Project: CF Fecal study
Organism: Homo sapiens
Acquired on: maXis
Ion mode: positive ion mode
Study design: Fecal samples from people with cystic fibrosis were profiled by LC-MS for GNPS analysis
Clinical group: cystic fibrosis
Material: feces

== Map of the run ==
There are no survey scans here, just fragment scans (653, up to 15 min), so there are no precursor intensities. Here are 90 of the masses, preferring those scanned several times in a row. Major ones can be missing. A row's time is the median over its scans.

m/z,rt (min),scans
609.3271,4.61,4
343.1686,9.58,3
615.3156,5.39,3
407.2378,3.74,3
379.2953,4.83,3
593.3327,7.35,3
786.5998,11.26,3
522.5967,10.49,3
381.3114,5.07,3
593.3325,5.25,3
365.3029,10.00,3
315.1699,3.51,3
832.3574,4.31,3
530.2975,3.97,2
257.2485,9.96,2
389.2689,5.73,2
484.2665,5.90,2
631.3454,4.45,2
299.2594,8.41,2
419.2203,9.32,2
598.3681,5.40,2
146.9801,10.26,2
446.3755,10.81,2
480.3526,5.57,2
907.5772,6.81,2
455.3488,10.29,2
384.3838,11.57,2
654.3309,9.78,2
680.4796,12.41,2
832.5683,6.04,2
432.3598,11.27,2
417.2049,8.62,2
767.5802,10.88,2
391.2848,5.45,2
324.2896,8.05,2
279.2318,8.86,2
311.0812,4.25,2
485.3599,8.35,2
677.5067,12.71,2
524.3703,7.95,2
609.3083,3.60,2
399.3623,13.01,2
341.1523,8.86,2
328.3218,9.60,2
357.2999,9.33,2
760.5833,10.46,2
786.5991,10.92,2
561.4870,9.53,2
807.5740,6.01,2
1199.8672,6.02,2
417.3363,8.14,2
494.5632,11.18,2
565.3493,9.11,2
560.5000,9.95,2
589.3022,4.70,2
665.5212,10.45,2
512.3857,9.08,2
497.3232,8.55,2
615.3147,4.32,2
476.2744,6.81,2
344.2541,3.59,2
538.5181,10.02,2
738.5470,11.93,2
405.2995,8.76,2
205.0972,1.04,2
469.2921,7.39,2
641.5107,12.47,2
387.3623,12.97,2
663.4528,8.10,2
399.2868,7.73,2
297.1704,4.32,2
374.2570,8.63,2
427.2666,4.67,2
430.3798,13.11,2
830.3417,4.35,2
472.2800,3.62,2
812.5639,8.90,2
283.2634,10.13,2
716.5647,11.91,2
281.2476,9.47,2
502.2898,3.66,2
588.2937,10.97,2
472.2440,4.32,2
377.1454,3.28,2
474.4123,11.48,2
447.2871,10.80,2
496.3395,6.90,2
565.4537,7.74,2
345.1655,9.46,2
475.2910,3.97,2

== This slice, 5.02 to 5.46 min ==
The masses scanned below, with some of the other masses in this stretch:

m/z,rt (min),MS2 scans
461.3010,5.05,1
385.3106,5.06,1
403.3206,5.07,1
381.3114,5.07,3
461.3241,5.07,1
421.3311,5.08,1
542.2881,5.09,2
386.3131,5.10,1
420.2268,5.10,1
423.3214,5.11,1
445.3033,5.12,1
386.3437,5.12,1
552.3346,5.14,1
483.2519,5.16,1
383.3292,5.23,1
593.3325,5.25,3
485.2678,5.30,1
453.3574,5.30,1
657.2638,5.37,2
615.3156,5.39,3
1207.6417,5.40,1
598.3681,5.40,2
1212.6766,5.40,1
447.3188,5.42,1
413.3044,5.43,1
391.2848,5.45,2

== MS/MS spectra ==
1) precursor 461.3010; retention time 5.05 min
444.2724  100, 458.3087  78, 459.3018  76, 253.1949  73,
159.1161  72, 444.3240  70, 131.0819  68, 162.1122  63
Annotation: Ion formula probably C26H41N2O5+. (p = 0.72).
Peak formulas, by exact mass:
m/z 444.2724 C26H38NO5+
m/z 253.1949 C19H25+
m/z 162.1122 C7H16NO3+
m/z 159.1161 C12H15+
m/z 131.0819 C5H11N2O2+

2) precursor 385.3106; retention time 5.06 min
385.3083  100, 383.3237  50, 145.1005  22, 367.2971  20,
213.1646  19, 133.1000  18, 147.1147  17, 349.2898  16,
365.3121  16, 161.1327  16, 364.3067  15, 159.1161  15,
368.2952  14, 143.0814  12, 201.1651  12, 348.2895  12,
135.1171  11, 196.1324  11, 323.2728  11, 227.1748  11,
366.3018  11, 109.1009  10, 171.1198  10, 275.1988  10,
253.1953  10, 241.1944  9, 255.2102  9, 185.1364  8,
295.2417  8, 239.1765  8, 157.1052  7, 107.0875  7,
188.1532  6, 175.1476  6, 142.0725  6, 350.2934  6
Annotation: Ion formula probably C26H41O2+.

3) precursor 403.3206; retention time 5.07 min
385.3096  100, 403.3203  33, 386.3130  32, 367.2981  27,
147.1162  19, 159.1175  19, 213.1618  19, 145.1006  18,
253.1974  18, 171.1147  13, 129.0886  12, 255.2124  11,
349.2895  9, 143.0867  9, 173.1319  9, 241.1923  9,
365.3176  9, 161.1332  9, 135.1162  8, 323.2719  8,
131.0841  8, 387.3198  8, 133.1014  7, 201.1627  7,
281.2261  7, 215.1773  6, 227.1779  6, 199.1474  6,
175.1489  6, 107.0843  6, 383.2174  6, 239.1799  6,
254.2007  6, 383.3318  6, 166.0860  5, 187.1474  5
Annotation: The ion is C26H43O3+. This scan alone may not settle the call. (p = 0.96).
Peak formulas, by exact mass:
m/z 403.3203 C26H43O3+ (precursor)
m/z 385.3096 C26H41O2+
m/z 367.2981 C26H39O+
m/z 349.2895 C26H37+
m/z 323.2719 C24H35+
m/z 201.1627 C15H21+
m/z 199.1474 C15H19+
m/z 187.1474 C14H19+
m/z 173.1319 C13H17+
m/z 161.1332 C12H17+
m/z 159.1175 C12H15+
m/z 147.1162 C11H15+
m/z 145.1006 C11H13+
m/z 135.1162 C10H15+
m/z 133.1014 C10H13+
Structure candidates for C26H46O5 [M+H-2H2O]+, most likely first:
CC(CCC(O)CCO)C1CCC2C3C(O)CC4CC(O)CCC4(C)C3CC(O)C12C 0.14
other 0.86

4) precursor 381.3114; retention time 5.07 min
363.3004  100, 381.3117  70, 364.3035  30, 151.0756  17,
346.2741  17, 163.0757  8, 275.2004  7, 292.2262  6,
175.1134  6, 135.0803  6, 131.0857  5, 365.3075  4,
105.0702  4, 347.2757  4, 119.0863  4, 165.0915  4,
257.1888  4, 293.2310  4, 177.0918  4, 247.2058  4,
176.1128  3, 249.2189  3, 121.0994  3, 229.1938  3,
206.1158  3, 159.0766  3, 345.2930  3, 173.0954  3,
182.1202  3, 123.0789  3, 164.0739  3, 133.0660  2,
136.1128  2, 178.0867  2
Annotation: Ion formula probably C22H41N2O3+. (p = 0.55).
Peak formulas, by exact mass:
m/z 381.3117 C22H41N2O3+ (precursor)
m/z 363.3004 C22H39N2O2+
m/z 346.2741 C22H36NO2+
m/z 292.2262 C18H30NO2+
m/z 163.0757 C10H11O2+
m/z 151.0756 C9H11O2+
m/z 135.0803 C9H11O+
m/z 131.0857 C10H11+
m/z 119.0863 C9H11+
m/z 105.0702 C8H9+

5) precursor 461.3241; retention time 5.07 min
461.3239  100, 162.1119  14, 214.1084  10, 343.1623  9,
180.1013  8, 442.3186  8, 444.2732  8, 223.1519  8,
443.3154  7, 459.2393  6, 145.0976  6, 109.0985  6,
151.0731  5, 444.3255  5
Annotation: The ion is C26H46NaO5+. Another ion of the same compound would help confirm this.

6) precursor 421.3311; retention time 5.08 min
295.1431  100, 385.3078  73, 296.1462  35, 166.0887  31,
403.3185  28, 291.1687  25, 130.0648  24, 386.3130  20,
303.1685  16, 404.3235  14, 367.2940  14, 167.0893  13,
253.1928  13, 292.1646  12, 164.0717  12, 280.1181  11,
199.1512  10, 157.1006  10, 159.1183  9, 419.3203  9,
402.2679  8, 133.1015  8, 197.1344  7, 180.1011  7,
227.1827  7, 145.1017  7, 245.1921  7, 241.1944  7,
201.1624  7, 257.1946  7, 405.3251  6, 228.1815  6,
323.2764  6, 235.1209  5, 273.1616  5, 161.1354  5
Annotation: Ion formula probably C26H45O4+. Some main peaks are unassigned, so the spectrum may be mixed.

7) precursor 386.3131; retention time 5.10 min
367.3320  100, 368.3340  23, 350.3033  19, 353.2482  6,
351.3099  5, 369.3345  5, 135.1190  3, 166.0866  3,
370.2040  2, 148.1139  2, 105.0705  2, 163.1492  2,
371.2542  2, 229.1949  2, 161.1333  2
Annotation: Ion formula probably C26H41O2+. What was isolated is the M+1 isotope of that ion.

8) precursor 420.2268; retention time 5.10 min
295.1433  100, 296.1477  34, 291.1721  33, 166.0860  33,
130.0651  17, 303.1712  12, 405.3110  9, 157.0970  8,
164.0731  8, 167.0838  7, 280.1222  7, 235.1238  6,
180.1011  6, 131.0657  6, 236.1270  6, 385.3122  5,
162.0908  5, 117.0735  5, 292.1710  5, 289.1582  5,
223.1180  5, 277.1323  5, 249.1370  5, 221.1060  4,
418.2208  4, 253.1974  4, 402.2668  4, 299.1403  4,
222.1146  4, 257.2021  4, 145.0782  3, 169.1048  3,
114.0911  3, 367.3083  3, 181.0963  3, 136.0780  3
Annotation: Ion formula probably C25H30N3O3+. (p = 0.61).
Peak formulas, by exact mass:
m/z 303.1712 C17H23N2O3+
m/z 295.1433 C18H19N2O2+
m/z 291.1721 C19H21N3+•
m/z 289.1582 C21H21O+
m/z 277.1323 C18H17N2O+
m/z 236.1270 C13H18NO3+
m/z 180.1011 C10H14NO2+
m/z 166.0860 C9H12NO2+
m/z 162.0908 C10H12NO+
m/z 157.0970 C7H13N2O2+
m/z 130.0651 C9H8N+

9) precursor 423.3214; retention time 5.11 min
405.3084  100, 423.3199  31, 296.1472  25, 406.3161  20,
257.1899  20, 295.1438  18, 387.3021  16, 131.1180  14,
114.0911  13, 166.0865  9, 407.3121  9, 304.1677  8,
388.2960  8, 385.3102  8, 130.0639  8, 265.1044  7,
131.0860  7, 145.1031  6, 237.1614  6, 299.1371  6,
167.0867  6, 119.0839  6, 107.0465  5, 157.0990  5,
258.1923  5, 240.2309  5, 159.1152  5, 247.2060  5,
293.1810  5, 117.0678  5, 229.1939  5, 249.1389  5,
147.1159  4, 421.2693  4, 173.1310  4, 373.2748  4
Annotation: Low-mass fragments fit 166.0865 C9H12NO2+, 131.1180 C6H15N2O+, 131.0860 C10H11+, 114.0911 C6H12NO+.

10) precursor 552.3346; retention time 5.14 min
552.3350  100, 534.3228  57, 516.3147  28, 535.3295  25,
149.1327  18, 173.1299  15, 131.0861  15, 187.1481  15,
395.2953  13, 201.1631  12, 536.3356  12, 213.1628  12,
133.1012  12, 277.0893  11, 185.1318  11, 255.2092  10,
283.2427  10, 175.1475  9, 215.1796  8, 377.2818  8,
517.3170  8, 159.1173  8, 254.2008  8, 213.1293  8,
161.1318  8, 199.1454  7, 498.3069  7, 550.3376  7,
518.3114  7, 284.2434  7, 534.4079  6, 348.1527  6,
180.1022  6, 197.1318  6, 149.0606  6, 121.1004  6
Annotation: Ion formula probably C30H50NO6S+. This scan alone may not settle the call. (p = 0.77).
Peak formulas, by exact mass:
m/z 552.3350 C30H50NO6S+ (precursor)
m/z 535.3295 C30H49NO5S+•
m/z 534.3228 C30H48NO5S+
m/z 516.3147 C30H46NO4S+
m/z 395.2953 C27H39O2+
m/z 377.2818 C27H37O+
m/z 283.2427 C21H31+
m/z 277.0893 C15H17O3S+
m/z 255.2092 C19H27+
m/z 215.1796 C16H23+
m/z 213.1628 C16H21+
m/z 201.1631 C15H21+
m/z 197.1318 C15H17+
m/z 187.1481 C14H19+
m/z 185.1318 C14H17+
m/z 180.1022 C10H14NO2+
m/z 175.1475 C13H19+
m/z 161.1318 C12H17+
m/z 159.1173 C12H15+
m/z 149.1327 C11H17+
m/z 133.1012 C10H13+
m/z 131.0861 C10H11+
m/z 121.1004 C9H13+

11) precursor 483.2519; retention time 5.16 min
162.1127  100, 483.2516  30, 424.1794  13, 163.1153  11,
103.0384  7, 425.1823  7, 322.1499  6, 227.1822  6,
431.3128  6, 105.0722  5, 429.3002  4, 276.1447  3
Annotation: Low-mass fragments fit 162.1127 C7H16NO3+, 103.0384 C4H7O3+.

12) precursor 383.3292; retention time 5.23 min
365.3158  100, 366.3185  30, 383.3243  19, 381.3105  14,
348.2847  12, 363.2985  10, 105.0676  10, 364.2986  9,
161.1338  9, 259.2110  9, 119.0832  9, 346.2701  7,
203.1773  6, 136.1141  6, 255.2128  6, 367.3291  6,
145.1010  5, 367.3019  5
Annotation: Ion formula probably C27H43O+. This scan alone may not settle the call.

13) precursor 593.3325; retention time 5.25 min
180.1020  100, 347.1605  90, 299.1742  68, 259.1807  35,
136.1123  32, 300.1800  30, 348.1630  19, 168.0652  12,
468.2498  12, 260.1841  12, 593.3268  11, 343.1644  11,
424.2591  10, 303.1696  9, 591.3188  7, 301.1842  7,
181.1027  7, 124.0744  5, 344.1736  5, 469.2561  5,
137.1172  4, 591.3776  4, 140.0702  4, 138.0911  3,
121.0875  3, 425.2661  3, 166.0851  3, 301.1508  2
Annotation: [M+H]+ of C33H44N4O6; best candidate, uncertain: Urobilinogen, CCC1=C(C)C(Cc2[nH]c(Cc3[nH]c(CC4NC(=O)C(C)=C4CC)c(C)c3CCC(=O)O)c(CCC(=O)O)c2C)NC1=O. (p = 0.59). Likely class: Tetrapyrroles and derivatives.
Peak formulas, by exact mass:
m/z 593.3268 C33H45N4O6+ (precursor)
m/z 468.2498 C26H34N3O5+
m/z 424.2591 C25H34N3O3+
m/z 347.1605 C18H23N2O5+
m/z 343.1644 C19H23N2O4+
m/z 303.1696 C17H23N2O3+
m/z 299.1742 C18H23N2O2+
m/z 259.1807 C16H23N2O+
m/z 180.1020 C10H14NO2+
m/z 168.0652 C8H10NO3+
m/z 140.0702 C7H10NO2+
m/z 136.1123 C9H14N+
Structure candidates for C33H44N4O6 [M+H]+, most likely first:
Urobilinogen, CCC1=C(C)C(Cc2[nH]c(Cc3[nH]c(CC4NC(=O)C(C)=C4CC)c(C)c3CCC(=O)O)c(CCC(=O)O)c2C)NC1=O 0.59
CCC1=C(C)C(Cc2[nH]c(Cc3[nH]c(CC4NC(=O)C(CC)=C4C)c(C)c3CCC(=O)O)c(CCC(=O)O)c2C)NC1=O 0.08
other 0.33

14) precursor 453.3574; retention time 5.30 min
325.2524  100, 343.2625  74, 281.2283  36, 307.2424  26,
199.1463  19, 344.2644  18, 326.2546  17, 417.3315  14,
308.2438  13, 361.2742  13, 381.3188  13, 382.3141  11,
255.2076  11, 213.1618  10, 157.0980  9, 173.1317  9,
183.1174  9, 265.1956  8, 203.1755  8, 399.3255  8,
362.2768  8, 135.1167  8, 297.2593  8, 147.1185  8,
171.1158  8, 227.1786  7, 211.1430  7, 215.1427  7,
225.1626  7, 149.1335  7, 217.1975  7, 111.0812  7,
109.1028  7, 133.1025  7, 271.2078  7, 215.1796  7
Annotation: The ion is C27H49O5+. This scan alone may not settle the call. Some main peaks are unassigned, so the spectrum may be mixed.

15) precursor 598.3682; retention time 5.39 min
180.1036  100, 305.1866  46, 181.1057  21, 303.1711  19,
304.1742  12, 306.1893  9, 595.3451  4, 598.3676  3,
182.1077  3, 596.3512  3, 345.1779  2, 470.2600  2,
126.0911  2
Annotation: Ion formula probably C33H49N4O6+. What was isolated is the M+1 isotope of that ion.

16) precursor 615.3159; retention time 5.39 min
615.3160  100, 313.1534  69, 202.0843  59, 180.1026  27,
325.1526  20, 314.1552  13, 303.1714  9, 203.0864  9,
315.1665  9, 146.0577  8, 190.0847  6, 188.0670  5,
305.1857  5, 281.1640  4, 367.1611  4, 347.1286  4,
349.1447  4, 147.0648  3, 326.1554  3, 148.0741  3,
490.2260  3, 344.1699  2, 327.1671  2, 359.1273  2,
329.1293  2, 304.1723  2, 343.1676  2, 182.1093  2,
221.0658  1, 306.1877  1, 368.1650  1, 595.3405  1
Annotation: [M+Na]+ of C33H44N4O6; best candidate, uncertain: Urobilinogen, CCC1=C(C)C(Cc2[nH]c(Cc3[nH]c(CC4NC(=O)C(C)=C4CC)c(C)c3CCC(=O)O)c(CCC(=O)O)c2C)NC1=O. (p = 0.55). Likely class: Tetrapyrroles and derivatives.
Peak formulas, by exact mass:
m/z 615.3160 C33H44N4NaO6+ (precursor)
m/z 347.1286 C22H19O4+
m/z 325.1526 C17H22N2NaO3+
m/z 313.1534 C18H21N2O3+
m/z 305.1857 C17H25N2O3+
m/z 303.1714 C20H24NaO+
m/z 281.1640 C18H21N2O+
m/z 202.0843 C10H13NNaO2+
m/z 180.1026 C10H14NO2+
m/z 146.0577 C7H9NNaO+
Structure candidates for C33H44N4O6 [M+Na]+, most likely first:
Urobilinogen, CCC1=C(C)C(Cc2[nH]c(Cc3[nH]c(CC4NC(=O)C(C)=C4CC)c(C)c3CCC(=O)O)c(CCC(=O)O)c2C)NC1=O 0.55
CCC1=C(C)C(Cc2[nH]c(Cc3[nH]c(CC4NC(=O)C(CC)=C4C)c(C)c3CCC(=O)O)c(CCC(=O)O)c2C)NC1=O 0.16
other 0.29

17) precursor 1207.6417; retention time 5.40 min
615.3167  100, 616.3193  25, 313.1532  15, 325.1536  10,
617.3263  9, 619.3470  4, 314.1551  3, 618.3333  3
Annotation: Comes out with scan 16, and together they fit one molecule, C33H44N4O6, as [M+Na]+ there and [2M+Na]+ here. That would make the ion C66H88N8NaO12+.

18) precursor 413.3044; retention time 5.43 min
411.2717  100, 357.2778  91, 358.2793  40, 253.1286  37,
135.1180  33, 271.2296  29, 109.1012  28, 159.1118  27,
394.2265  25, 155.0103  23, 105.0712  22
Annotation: Ion formula probably C27H41O3+. This scan alone may not settle the call.

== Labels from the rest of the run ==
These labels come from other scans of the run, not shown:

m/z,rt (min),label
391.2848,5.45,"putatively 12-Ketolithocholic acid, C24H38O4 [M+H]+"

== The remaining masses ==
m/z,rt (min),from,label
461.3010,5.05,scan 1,tentatively C26H41N2O5+
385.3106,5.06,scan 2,tentatively C26H41O2+
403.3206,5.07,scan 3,probably C26H43O3+
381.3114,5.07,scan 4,tentatively C22H41N2O3+
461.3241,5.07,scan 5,probably C26H46NaO5+
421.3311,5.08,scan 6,tentatively C26H45O4+ (the spectrum may be mixed)
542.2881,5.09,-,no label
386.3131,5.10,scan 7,perhaps an isotope peak of C26H41O2+
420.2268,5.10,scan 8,tentatively C25H30N3O3+
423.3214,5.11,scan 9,no label
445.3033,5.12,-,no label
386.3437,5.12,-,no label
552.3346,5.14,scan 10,tentatively C30H50NO6S+
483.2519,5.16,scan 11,no label
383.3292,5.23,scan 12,tentatively C27H43O+
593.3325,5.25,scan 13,"tentatively Urobilinogen, C33H44N4O6 [M+H]+"
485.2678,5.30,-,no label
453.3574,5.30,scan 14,probably C27H49O5+ (the spectrum may be mixed)
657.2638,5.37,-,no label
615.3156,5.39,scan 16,"tentatively Urobilinogen, C33H44N4O6 [M+Na]+"
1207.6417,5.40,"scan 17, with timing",probably [2M+Na]+ of the molecule that gives 615.3156 (tentatively Urobilinogen)
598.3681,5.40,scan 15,perhaps an isotope peak of C33H49N4O6+
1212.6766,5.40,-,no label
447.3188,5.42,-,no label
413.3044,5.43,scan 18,tentatively C27H41O3+

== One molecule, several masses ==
- At 5.39 min, 2 masses probably come from one molecule, tentatively Urobilinogen (C33H44N4O6): 615.3156 [M+Na]+ and 1207.6417 [2M+Na]+.